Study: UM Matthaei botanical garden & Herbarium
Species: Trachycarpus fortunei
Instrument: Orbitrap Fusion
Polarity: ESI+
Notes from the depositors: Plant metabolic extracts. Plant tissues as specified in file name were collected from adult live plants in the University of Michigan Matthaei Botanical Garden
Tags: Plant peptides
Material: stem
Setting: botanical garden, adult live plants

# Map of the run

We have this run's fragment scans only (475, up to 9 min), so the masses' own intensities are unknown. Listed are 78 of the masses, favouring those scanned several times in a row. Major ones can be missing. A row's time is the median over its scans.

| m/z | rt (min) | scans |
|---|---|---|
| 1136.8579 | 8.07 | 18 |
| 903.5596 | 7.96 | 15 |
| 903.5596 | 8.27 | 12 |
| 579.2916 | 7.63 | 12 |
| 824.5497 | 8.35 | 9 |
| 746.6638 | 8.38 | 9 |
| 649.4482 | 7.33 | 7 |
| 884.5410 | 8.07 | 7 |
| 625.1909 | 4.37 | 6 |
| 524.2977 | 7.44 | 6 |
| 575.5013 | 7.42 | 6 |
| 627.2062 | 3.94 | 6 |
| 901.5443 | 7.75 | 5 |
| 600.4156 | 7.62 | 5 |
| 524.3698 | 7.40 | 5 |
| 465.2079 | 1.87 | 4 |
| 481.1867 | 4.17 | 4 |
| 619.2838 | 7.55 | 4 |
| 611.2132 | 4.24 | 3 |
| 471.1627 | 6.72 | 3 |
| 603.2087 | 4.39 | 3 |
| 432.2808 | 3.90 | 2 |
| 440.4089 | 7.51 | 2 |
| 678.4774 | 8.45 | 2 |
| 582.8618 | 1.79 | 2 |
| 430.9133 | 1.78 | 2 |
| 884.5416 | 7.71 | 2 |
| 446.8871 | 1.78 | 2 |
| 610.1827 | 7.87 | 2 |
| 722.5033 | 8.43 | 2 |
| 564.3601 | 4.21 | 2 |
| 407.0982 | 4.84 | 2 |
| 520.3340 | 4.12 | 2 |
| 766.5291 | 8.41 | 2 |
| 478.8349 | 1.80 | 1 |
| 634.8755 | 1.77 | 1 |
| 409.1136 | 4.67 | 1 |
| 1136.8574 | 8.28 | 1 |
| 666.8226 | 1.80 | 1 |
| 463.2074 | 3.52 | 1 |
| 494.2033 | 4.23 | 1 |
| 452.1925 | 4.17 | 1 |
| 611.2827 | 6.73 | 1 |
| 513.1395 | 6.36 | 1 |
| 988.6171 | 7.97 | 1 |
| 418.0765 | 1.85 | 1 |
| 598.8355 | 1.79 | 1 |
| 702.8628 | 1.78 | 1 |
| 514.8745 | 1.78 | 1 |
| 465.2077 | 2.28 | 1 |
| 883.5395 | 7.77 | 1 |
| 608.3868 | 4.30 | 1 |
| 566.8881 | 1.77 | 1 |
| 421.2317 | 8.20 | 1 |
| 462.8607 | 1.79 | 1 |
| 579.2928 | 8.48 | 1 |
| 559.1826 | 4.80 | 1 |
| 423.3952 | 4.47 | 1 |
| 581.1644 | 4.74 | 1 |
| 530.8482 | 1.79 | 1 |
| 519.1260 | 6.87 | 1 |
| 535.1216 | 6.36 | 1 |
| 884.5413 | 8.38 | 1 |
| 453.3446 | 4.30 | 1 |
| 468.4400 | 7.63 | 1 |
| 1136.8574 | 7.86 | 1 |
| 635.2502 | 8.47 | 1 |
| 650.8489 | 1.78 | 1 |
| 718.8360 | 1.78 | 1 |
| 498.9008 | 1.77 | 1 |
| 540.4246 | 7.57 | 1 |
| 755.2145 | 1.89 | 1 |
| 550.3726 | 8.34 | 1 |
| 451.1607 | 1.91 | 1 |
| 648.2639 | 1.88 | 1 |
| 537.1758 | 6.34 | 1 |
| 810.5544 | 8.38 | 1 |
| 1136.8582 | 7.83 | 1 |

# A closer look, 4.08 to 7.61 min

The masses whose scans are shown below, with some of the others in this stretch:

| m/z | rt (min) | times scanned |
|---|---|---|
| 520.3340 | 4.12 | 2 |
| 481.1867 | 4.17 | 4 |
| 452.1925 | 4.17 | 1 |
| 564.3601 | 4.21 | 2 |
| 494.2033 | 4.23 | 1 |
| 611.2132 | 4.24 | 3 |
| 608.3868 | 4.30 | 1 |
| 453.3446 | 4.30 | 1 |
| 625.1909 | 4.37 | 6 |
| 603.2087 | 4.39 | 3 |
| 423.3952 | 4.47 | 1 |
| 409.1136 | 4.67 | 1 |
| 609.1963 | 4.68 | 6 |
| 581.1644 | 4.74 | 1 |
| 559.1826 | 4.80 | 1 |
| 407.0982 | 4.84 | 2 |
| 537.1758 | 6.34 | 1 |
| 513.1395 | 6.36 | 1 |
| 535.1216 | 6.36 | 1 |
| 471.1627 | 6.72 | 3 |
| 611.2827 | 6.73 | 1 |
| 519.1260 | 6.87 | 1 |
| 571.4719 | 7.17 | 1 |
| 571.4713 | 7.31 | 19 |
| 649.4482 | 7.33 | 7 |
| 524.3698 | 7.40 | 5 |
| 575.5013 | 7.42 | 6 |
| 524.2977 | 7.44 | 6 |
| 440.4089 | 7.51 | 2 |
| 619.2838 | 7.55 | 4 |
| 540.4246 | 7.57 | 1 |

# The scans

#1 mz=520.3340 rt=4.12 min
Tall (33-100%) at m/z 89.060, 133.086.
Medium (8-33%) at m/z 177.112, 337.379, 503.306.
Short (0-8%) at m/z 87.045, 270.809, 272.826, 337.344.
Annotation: undecaethylene glycol, C22H46O12, [M+NH4]+, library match (level 2). SMILES C(COCCOCCOCCOCCOCCOCCOCCOCCO)OCCOCCO. Class: Organic oxygen compounds > Organooxygen compounds.
Assigned peaks: 503.306 C22H47O12+; 177.112 C8H17O4+; 133.086 C6H13O3+; 89.060 C4H9O2+; 87.045 C4H7O2+

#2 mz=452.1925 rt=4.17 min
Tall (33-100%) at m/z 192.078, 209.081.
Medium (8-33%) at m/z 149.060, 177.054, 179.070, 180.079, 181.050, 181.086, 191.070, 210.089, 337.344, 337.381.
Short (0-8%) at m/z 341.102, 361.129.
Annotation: Likely formula C22H26O9 ([M+NH4]+, ion C22H30NO9+). Estimated probability 0.92.
Assigned peaks: 361.129 C19H21O7+; 341.102 C19H17O6+; 210.089 C11H14O4+•; 209.081 C11H13O4+; 192.078 C11H12O3+•; 191.070 C11H11O3+; 181.086 C10H13O3+; 181.050 C9H9O4+; 180.079 C10H12O3+•; 179.070 C10H11O3+; 149.060 C9H9O2+

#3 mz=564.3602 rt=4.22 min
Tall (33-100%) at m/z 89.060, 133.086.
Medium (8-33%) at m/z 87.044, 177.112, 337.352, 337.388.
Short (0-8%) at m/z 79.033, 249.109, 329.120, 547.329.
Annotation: dodecaethylene glycol, OCCOCCOCCOCCOCCOCCOCCOCCOCCOCCOCCOCCO; C24H50O13, [M+NH4]+. No standard was run. Estimated probability 0.96. Likely class: Organooxygen compounds.
Assigned peaks: 177.112 C8H17O4+; 133.086 C6H13O3+; 89.060 C4H9O2+; 87.044 C4H7O2+
Candidates for C24H50O13 [M+NH4]+, with the chance of each: dodecaethylene glycol, OCCOCCOCCOCCOCCOCCOCCOCCOCCOCCOCCOCCO (0.96); something else (0.04)

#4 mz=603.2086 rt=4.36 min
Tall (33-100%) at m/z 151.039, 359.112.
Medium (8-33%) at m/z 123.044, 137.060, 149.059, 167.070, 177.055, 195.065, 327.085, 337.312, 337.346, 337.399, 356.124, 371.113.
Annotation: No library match. Candidate ion formulas, none certain: C30H35O13+ 0.62. Top candidate: [M+H]+ of C30H34O13. Under C30H35O13+: fragments: 371.113 C20H19O7+, 359.112 C19H19O7+, 327.085 C18H15O6+, 195.065 C10H11O4+, 177.055 C10H9O3+, 167.070 C9H11O3+, 151.039 C8H7O3+, 149.059 C9H9O2+, 137.060 C8H9O2+, 123.044 C7H7O2+.

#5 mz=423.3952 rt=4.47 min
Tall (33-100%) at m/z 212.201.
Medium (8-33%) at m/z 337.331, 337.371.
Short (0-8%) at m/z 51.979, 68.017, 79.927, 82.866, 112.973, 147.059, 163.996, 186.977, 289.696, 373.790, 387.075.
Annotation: The ion at 212.201 would be the monomer if this is a proton-bound dimer. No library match. Candidate ion formulas, none certain: C26H51N2O2+ 0.18.

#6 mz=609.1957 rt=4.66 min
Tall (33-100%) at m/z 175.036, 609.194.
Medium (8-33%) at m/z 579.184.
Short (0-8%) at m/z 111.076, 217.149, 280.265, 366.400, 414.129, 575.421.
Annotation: Best ion formula, uncertain: C30H34NaO12+. Another ion of the same compound would help confirm this. Estimated probability 0.75.
Assigned peaks: 609.194 precursor; 579.184 C29H32NaO11+; 175.036 C8H8NaO3+

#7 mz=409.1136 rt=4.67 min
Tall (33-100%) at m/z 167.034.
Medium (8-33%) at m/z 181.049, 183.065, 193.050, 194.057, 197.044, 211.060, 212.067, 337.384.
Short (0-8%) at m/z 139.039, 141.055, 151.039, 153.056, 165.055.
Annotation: Likely formula C19H20O10 ([M+H]+, ion C19H21O10+). Estimated probability 0.93. Likely class: Organooxygen compounds.
Assigned peaks: 212.067 C10H12O5+•; 211.060 C10H11O5+; 197.044 C9H9O5+; 194.057 C10H10O4+•; 193.050 C10H9O4+; 183.065 C9H11O4+; 181.049 C9H9O4+; 167.034 C8H7O4+; 165.055 C9H9O3+; 153.056 C8H9O3+; 151.039 C8H7O3+; 141.055 C7H9O3+; 139.039 C7H7O3+
Candidates for C19H20O10 [M+H]+, with the chance of each: COc1cc(C(=O)C(CO)Oc2c(OC)cc(C(=O)O)cc2OC)cc(O)c1O (in silico) (0.17); COc1cc(C(=O)C(CO)Oc2c(OC)cc(C(=O)O)cc2OC)c(O)cc1O (in silico) (0.04); something else (0.79)

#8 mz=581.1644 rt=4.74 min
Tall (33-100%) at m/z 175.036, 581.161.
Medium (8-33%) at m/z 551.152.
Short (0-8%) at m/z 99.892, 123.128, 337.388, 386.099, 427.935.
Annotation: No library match. Candidate ion formulas, none certain: C28H30NaO12+ 0.11.

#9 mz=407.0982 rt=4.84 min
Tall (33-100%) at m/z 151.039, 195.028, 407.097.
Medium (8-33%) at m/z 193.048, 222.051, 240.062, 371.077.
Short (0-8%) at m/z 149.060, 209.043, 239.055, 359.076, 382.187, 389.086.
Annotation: Best ion formula, uncertain: C19H19O10+. Estimated probability 0.51.
Assigned peaks: 407.097 precursor; 389.086 C19H17O9+; 371.077 C19H15O8+; 359.076 C18H15O8+; 240.062 C11H12O6+•; 239.055 C11H11O6+; 195.028 C9H7O5+; 151.039 C8H7O3+

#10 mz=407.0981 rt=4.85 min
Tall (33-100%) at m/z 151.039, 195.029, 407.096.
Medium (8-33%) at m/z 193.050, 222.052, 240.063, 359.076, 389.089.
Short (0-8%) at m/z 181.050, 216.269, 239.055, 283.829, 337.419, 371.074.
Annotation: Best ion formula, uncertain: C19H19O10+. Estimated probability 0.51.
Assigned peaks: 407.096 precursor; 389.089 C19H17O9+; 359.076 C18H15O8+; 239.055 C11H11O6+; 222.052 C11H10O5+•; 195.029 C9H7O5+; 193.050 C10H9O4+; 181.050 C9H9O4+; 151.039 C8H7O3+

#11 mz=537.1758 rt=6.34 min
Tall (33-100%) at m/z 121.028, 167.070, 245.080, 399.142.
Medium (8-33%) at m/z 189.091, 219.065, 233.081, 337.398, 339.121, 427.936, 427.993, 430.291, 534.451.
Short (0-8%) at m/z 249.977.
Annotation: Ion formula C29H29O10+; adduct and structure open. Estimated probability 0.99.
Assigned peaks: 399.142 C22H23O7+; 245.080 C14H13O4+; 233.081 C13H13O4+; 219.065 C12H11O4+; 189.091 C12H13O2+; 167.070 C9H11O3+; 121.028 C7H5O2+

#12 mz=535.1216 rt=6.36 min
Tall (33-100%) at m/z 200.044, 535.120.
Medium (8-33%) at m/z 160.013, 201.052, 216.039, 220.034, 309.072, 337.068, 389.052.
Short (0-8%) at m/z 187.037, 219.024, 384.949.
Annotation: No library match. Candidate ion formulas, none certain: C26H24NaO11+ 0.50.

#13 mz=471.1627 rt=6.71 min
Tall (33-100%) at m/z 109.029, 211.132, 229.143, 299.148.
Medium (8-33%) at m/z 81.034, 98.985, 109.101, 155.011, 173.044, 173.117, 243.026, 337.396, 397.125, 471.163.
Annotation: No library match. Candidate ion formulas, none certain: C20H32KO10+ 0.11. Fragments with one fitting formula: 109.101 C8H13+, 109.029 C6H5O2+, 81.034 C5H5O+.

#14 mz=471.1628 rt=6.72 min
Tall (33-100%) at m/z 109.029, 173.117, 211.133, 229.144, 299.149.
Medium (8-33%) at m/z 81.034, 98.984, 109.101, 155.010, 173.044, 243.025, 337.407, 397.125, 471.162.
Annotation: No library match. Candidate ion formulas, none certain: C18H32O12P+ 0.46; C23H28NaO9+ 0.14. Fragments with one fitting formula: 109.101 C8H13+, 109.029 C6H5O2+, 81.034 C5H5O+.

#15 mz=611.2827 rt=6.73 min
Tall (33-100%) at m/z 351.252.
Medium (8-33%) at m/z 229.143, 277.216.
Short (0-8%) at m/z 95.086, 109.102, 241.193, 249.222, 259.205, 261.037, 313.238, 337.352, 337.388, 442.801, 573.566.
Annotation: Tentatively the lipid LPI 18:3;O (C27H47O13P, [M+H]+). Estimated probability 0.70.
Assigned peaks: 351.252 C21H35O4+; 313.238 C18H33O4+; 277.216 C18H29O2+; 261.037 C6H14O9P+; 259.205 C18H27O+; 249.222 C17H29O+; 229.143 C12H21O4+; 109.102 C8H13+

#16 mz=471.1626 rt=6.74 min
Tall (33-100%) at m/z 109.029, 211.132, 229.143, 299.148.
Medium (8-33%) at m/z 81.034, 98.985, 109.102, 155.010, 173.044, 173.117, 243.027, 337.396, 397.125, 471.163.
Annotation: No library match. Candidate ion formulas, none certain: C18H32O12P+ 0.47; C23H28NaO9+ 0.14. Fragments with one fitting formula: 109.102 C8H13+, 109.029 C6H5O2+, 81.034 C5H5O+.

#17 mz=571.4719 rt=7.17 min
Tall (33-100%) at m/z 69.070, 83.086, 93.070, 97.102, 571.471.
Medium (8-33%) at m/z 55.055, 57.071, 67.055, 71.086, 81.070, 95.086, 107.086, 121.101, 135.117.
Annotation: Best ion formula, uncertain: C37H63O4+.
Assigned peaks: 571.471 precursor; 135.117 C10H15+; 121.101 C9H13+; 107.086 C8H11+; 97.102 C7H13+; 95.086 C7H11+; 93.070 C7H9+; 83.086 C6H11+; 81.070 C6H9+; 71.086 C5H11+; 69.070 C5H9+; 67.055 C5H7+; 57.071 C4H9+; 55.055 C4H7+

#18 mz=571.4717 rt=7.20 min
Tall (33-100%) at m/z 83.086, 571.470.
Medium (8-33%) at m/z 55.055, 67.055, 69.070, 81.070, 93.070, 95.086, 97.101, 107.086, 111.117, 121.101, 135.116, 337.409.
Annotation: Best ion formula, uncertain: C37H63O4+.
Assigned peaks: 571.470 precursor; 135.116 C10H15+; 121.101 C9H13+; 111.117 C8H15+; 107.086 C8H11+; 97.101 C7H13+; 95.086 C7H11+; 93.070 C7H9+; 83.086 C6H11+; 81.070 C6H9+; 69.070 C5H9+; 67.055 C5H7+; 55.055 C4H7+

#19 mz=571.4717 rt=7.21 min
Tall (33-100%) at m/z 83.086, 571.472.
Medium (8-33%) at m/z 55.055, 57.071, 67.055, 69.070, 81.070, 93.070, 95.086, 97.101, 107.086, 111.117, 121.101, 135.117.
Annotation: Best ion formula, uncertain: C37H63O4+.
Assigned peaks: 571.472 precursor; 135.117 C10H15+; 121.101 C9H13+; 111.117 C8H15+; 107.086 C8H11+; 97.101 C7H13+; 95.086 C7H11+; 93.070 C7H9+; 83.086 C6H11+; 81.070 C6H9+; 69.070 C5H9+; 67.055 C5H7+; 57.071 C4H9+; 55.055 C4H7+

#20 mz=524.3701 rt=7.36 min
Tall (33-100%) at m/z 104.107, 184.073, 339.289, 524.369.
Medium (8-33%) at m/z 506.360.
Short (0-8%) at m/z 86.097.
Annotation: [M+H]+ of LPC 18:0, C26H54NO7P (rule-based lipid annotation). The spectrum gives chain length, not branching or attachment site.
Assigned peaks: 524.369 precursor; 506.360 C26H53NO6P+; 339.289 C21H39O3+; 184.073 C5H15NO4P+; 104.107 C5H14NO+; 86.097 C5H12N+

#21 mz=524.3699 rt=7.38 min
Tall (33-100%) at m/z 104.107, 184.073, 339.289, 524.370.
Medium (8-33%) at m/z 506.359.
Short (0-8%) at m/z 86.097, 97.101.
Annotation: LPC 18:0, C26H54NO7P, [M+H]+; lysophosphatidylcholine by its class-specific fragments.
Assigned peaks: 524.370 precursor; 506.359 C26H53NO6P+; 339.289 C21H39O3+; 184.073 C5H15NO4P+; 104.107 C5H14NO+; 86.097 C5H12N+

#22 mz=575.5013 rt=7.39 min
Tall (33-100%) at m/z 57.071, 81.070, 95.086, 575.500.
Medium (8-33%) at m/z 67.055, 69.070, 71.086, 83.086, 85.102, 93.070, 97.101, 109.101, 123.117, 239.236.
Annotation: Formula only (level 4): ion C37H67O4+; adduct uncertain.
Assigned peaks: 575.500 precursor; 123.117 C9H15+; 109.101 C8H13+; 97.101 C7H13+; 95.086 C7H11+; 93.070 C7H9+; 85.102 C6H13+; 83.086 C6H11+; 81.070 C6H9+; 71.086 C5H11+; 69.070 C5H9+; 67.055 C5H7+; 57.071 C4H9+

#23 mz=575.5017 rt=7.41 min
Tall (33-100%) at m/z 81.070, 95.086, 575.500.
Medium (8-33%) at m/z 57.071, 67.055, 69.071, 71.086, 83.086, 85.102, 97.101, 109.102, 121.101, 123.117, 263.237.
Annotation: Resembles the [M+H-H2O]+ spectrum of DG 34:1 (m/z 577.5190); the precursor differs by -H2. That gives C37H67O4+. The link is tentative.
Assigned peaks: 575.500 precursor; 263.237 C18H31O+; 123.117 C9H15+; 121.101 C9H13+; 109.102 C8H13+; 97.101 C7H13+; 95.086 C7H11+; 85.102 C6H13+; 83.086 C6H11+; 81.070 C6H9+; 71.086 C5H11+; 69.071 C5H9+; 67.055 C5H7+; 57.071 C4H9+

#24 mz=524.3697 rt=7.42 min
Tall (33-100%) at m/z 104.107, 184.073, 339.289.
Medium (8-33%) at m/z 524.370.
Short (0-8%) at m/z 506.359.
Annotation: [M+H]+ of LPC 18:0, C26H54NO7P (rule-based lipid annotation).
Assigned peaks: 524.370 precursor; 506.359 C26H53NO6P+; 339.289 C21H39O3+; 184.073 C5H15NO4P+; 104.107 C5H14NO+

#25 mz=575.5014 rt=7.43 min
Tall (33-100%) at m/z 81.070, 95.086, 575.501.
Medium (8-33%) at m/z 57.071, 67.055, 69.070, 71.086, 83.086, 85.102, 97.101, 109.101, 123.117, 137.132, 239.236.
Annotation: Likely formula C37H68O5 ([M+H-H2O]+, ion C37H67O4+). Estimated probability 0.93. Likely class: Glycerolipids.
Assigned peaks: 575.501 precursor; 137.132 C10H17+; 123.117 C9H15+; 109.101 C8H13+; 97.101 C7H13+; 95.086 C7H11+; 85.102 C6H13+; 83.086 C6H11+; 81.070 C6H9+; 71.086 C5H11+; 69.070 C5H9+; 67.055 C5H7+; 57.071 C4H9+

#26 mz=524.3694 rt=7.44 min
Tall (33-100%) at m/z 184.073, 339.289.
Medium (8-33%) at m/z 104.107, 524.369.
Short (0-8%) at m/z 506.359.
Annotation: lysophosphatidylcholine; LPC 18:0; C26H54NO7P; [M+H]+.
Assigned peaks: 524.369 precursor; 506.359 C26H53NO6P+; 339.289 C21H39O3+; 184.073 C5H15NO4P+; 104.107 C5H14NO+

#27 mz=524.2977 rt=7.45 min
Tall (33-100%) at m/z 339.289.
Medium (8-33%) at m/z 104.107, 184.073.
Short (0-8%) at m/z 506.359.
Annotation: Lipid LPS 18:1 (C24H46NO9P, [M+H]+); chains and positions are not fixed. Estimated probability 0.96.
Assigned peaks: 339.289 C21H39O3+; 184.073 C5H15NO4P+; 104.107 C5H14NO+

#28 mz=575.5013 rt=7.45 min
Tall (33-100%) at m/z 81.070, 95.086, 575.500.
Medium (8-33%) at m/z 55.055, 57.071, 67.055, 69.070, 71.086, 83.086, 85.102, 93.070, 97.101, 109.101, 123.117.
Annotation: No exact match. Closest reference: DG 34:1 ([M+H-H2O]+ 577.5190), shifted by -2.0157 (-H2). That gives C37H67O4+. The link is tentative.
Assigned peaks: 575.500 precursor; 123.117 C9H15+; 109.101 C8H13+; 97.101 C7H13+; 95.086 C7H11+; 93.070 C7H9+; 85.102 C6H13+; 83.086 C6H11+; 81.070 C6H9+; 71.086 C5H11+; 69.070 C5H9+; 67.055 C5H7+; 57.071 C4H9+; 55.055 C4H7+

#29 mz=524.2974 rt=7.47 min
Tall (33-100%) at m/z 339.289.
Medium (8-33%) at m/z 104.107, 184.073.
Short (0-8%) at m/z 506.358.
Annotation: Lipid LPS 18:1 (C24H46NO9P, [M+H]+); chains and positions are not fixed. Estimated probability 0.96.
Assigned peaks: 339.289 C21H39O3+; 184.073 C5H15NO4P+; 104.107 C5H14NO+

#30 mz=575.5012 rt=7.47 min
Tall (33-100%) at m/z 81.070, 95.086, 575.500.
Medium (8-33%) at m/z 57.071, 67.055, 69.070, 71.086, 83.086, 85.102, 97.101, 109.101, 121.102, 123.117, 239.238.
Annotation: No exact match. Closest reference: DG 34:1 ([M+H-H2O]+ 577.5190), shifted by -2.0157 (-H2). Ion formula C37H67O4+. The scaffold is a hypothesis.
Assigned peaks: 575.500 precursor; 239.238 C16H31O+; 123.117 C9H15+; 121.102 C9H13+; 109.101 C8H13+; 97.101 C7H13+; 95.086 C7H11+; 85.102 C6H13+; 83.086 C6H11+; 81.070 C6H9+; 71.086 C5H11+; 69.070 C5H9+; 67.055 C5H7+; 57.071 C4H9+

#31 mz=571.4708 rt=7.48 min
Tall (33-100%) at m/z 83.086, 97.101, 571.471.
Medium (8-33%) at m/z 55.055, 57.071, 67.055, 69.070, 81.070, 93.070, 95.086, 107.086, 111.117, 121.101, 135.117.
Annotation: Ion formula C37H63O4+; adduct and structure open. Estimated probability 0.99. Likely class: Glycerolipids.
Assigned peaks: 571.471 precursor; 135.117 C10H15+; 121.101 C9H13+; 111.117 C8H15+; 107.086 C8H11+; 97.101 C7H13+; 95.086 C7H11+; 93.070 C7H9+; 83.086 C6H11+; 81.070 C6H9+; 69.070 C5H9+; 67.055 C5H7+; 57.071 C4H9+; 55.055 C4H7+

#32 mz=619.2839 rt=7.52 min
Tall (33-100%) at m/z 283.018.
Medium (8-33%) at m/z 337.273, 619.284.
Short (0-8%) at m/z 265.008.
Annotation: Lipid LPI 18:2 (C27H49O12P, [M+Na]+); chains and positions are not fixed. Estimated probability 0.91.
Assigned peaks: 619.284 precursor; 283.018 C6H13NaO9P+; 265.008 C6H11NaO8P+

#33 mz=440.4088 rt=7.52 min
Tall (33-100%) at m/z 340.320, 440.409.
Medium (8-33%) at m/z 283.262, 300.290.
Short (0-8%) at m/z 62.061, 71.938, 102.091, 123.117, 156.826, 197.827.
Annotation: Likely formula C27H53NO3 ([M+H]+, ion C27H54NO3+). Estimated probability 0.96. Likely class: Fatty Acyls.
Assigned peaks: 440.409 precursor; 340.320 C21H42NO2+; 300.290 C18H38NO2+; 283.262 C18H35O2+; 123.117 C9H15+; 102.091 C5H12NO+; 62.061 C2H8NO+
Candidates for C27H53NO3 [M+H]+, with the chance of each: CCCCCCCCCCCCCCCC(=O)OCCN1C(C)(C)CC(O)CC1(C)C (in silico) (0.20); something else (0.80)

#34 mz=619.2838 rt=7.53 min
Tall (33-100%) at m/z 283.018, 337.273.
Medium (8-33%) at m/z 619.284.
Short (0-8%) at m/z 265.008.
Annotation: Lipid LPI 18:2 (C27H49O12P, [M+Na]+); chains and positions are not fixed. Estimated probability 0.91.
Assigned peaks: 619.284 precursor; 283.018 C6H13NaO9P+

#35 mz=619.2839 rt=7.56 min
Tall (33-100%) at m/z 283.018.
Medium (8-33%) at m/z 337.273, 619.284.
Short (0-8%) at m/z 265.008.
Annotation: Lipid LPI 18:2 (C27H49O12P, [M+Na]+); chains and positions are not fixed. Estimated probability 0.91.
Assigned peaks: 619.284 precursor; 283.018 C6H13NaO9P+

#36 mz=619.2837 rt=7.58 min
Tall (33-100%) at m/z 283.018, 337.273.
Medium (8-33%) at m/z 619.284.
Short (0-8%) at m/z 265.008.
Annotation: Lipid LPI 18:2 (C27H49O12P, [M+Na]+); chains and positions are not fixed. Estimated probability 0.91.
Assigned peaks: 619.284 precursor; 283.018 C6H13NaO9P+; 265.008 C6H11NaO8P+

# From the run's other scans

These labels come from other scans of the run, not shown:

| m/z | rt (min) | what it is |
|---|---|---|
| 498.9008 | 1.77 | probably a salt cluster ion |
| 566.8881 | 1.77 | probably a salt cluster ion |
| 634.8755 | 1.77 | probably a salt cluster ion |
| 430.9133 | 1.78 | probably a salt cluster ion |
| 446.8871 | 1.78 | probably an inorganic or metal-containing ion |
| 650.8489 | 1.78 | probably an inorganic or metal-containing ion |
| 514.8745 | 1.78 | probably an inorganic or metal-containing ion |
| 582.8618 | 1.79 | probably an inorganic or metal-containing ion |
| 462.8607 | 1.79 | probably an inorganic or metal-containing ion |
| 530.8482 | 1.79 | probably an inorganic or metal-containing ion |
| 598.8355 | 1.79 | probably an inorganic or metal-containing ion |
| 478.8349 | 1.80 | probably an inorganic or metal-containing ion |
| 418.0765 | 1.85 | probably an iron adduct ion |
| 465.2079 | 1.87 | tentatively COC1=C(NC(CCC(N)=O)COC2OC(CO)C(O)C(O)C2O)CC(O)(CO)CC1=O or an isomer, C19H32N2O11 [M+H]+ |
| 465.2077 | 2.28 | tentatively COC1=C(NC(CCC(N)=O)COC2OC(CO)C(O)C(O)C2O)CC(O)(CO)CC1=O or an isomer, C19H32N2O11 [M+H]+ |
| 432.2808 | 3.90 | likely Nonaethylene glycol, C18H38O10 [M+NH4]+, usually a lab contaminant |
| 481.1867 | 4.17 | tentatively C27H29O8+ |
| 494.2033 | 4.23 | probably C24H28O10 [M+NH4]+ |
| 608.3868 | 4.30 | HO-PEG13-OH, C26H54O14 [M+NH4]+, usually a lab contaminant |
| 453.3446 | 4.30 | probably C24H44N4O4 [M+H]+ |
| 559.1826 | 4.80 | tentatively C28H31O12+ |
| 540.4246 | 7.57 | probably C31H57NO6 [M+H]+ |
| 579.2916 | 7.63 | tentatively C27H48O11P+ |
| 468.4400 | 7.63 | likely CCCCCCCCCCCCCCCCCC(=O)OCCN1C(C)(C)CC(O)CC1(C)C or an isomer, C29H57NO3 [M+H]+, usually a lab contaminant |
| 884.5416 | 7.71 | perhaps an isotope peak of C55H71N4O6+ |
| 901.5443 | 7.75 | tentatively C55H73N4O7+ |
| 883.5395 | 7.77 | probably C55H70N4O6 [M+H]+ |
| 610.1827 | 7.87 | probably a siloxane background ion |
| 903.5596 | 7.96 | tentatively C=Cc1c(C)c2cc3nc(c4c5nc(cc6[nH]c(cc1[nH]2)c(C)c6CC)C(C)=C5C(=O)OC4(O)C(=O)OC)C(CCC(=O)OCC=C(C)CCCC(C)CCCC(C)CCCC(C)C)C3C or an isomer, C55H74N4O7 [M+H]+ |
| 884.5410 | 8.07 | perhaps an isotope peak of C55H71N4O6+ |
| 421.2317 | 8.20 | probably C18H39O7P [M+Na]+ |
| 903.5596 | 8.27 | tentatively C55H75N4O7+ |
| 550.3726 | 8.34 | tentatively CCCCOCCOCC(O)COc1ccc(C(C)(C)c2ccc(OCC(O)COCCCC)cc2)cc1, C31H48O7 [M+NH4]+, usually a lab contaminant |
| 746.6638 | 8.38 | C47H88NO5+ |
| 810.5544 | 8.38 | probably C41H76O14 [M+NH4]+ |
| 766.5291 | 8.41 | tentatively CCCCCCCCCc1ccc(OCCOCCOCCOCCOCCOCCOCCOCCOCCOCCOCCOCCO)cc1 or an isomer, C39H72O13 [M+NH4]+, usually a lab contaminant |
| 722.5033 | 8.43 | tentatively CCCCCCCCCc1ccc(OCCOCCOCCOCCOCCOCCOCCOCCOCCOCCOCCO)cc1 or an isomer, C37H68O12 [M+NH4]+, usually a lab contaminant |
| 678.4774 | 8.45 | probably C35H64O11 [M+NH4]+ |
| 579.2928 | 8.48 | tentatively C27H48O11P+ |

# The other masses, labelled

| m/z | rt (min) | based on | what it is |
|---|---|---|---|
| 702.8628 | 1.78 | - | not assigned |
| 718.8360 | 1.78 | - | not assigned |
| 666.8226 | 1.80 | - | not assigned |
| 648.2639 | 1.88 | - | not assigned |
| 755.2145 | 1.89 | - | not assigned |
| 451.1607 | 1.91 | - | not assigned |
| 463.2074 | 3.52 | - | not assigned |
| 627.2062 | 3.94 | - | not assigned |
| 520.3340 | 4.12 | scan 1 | putatively undecaethylene glycol, C22H46O12 [M+NH4]+, usually a lab contaminant |
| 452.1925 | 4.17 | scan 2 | probably C22H26O9 [M+NH4]+ |
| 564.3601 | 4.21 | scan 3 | dodecaethylene glycol, C24H50O13 [M+NH4]+, usually a lab contaminant |
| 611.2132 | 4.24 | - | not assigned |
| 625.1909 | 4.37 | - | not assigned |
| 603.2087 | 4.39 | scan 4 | not assigned |
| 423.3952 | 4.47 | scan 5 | not assigned |
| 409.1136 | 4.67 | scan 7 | probably C19H20O10 [M+H]+ |
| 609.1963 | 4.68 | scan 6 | tentatively C30H34NaO12+ |
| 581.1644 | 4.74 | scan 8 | not assigned |
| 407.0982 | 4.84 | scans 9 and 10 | tentatively C19H19O10+ |
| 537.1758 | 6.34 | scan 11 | C29H29O10+ |
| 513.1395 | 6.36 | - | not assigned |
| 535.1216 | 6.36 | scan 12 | not assigned |
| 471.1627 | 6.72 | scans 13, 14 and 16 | not assigned |
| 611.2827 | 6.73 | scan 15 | tentatively LPI 18:3;O, C27H47O13P [M+H]+ |
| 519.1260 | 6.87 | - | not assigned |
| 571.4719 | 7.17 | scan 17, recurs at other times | tentatively C37H63O4+ (perhaps background, or a peak's tail) |
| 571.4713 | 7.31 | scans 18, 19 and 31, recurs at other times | tentatively C37H63O4+ (perhaps background, or a peak's tail) |
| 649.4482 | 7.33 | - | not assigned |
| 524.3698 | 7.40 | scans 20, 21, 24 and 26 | LPC 18:0, C26H54NO7P [M+H]+ |
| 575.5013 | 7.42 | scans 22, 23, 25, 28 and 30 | probably C37H68O5 [M+H-H2O]+ |
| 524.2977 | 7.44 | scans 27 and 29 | LPS 18:1, C24H46NO9P [M+H]+ |
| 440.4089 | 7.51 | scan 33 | probably C27H53NO3 [M+H]+ |
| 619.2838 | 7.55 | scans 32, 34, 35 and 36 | LPI 18:2, C27H49O12P [M+Na]+ |
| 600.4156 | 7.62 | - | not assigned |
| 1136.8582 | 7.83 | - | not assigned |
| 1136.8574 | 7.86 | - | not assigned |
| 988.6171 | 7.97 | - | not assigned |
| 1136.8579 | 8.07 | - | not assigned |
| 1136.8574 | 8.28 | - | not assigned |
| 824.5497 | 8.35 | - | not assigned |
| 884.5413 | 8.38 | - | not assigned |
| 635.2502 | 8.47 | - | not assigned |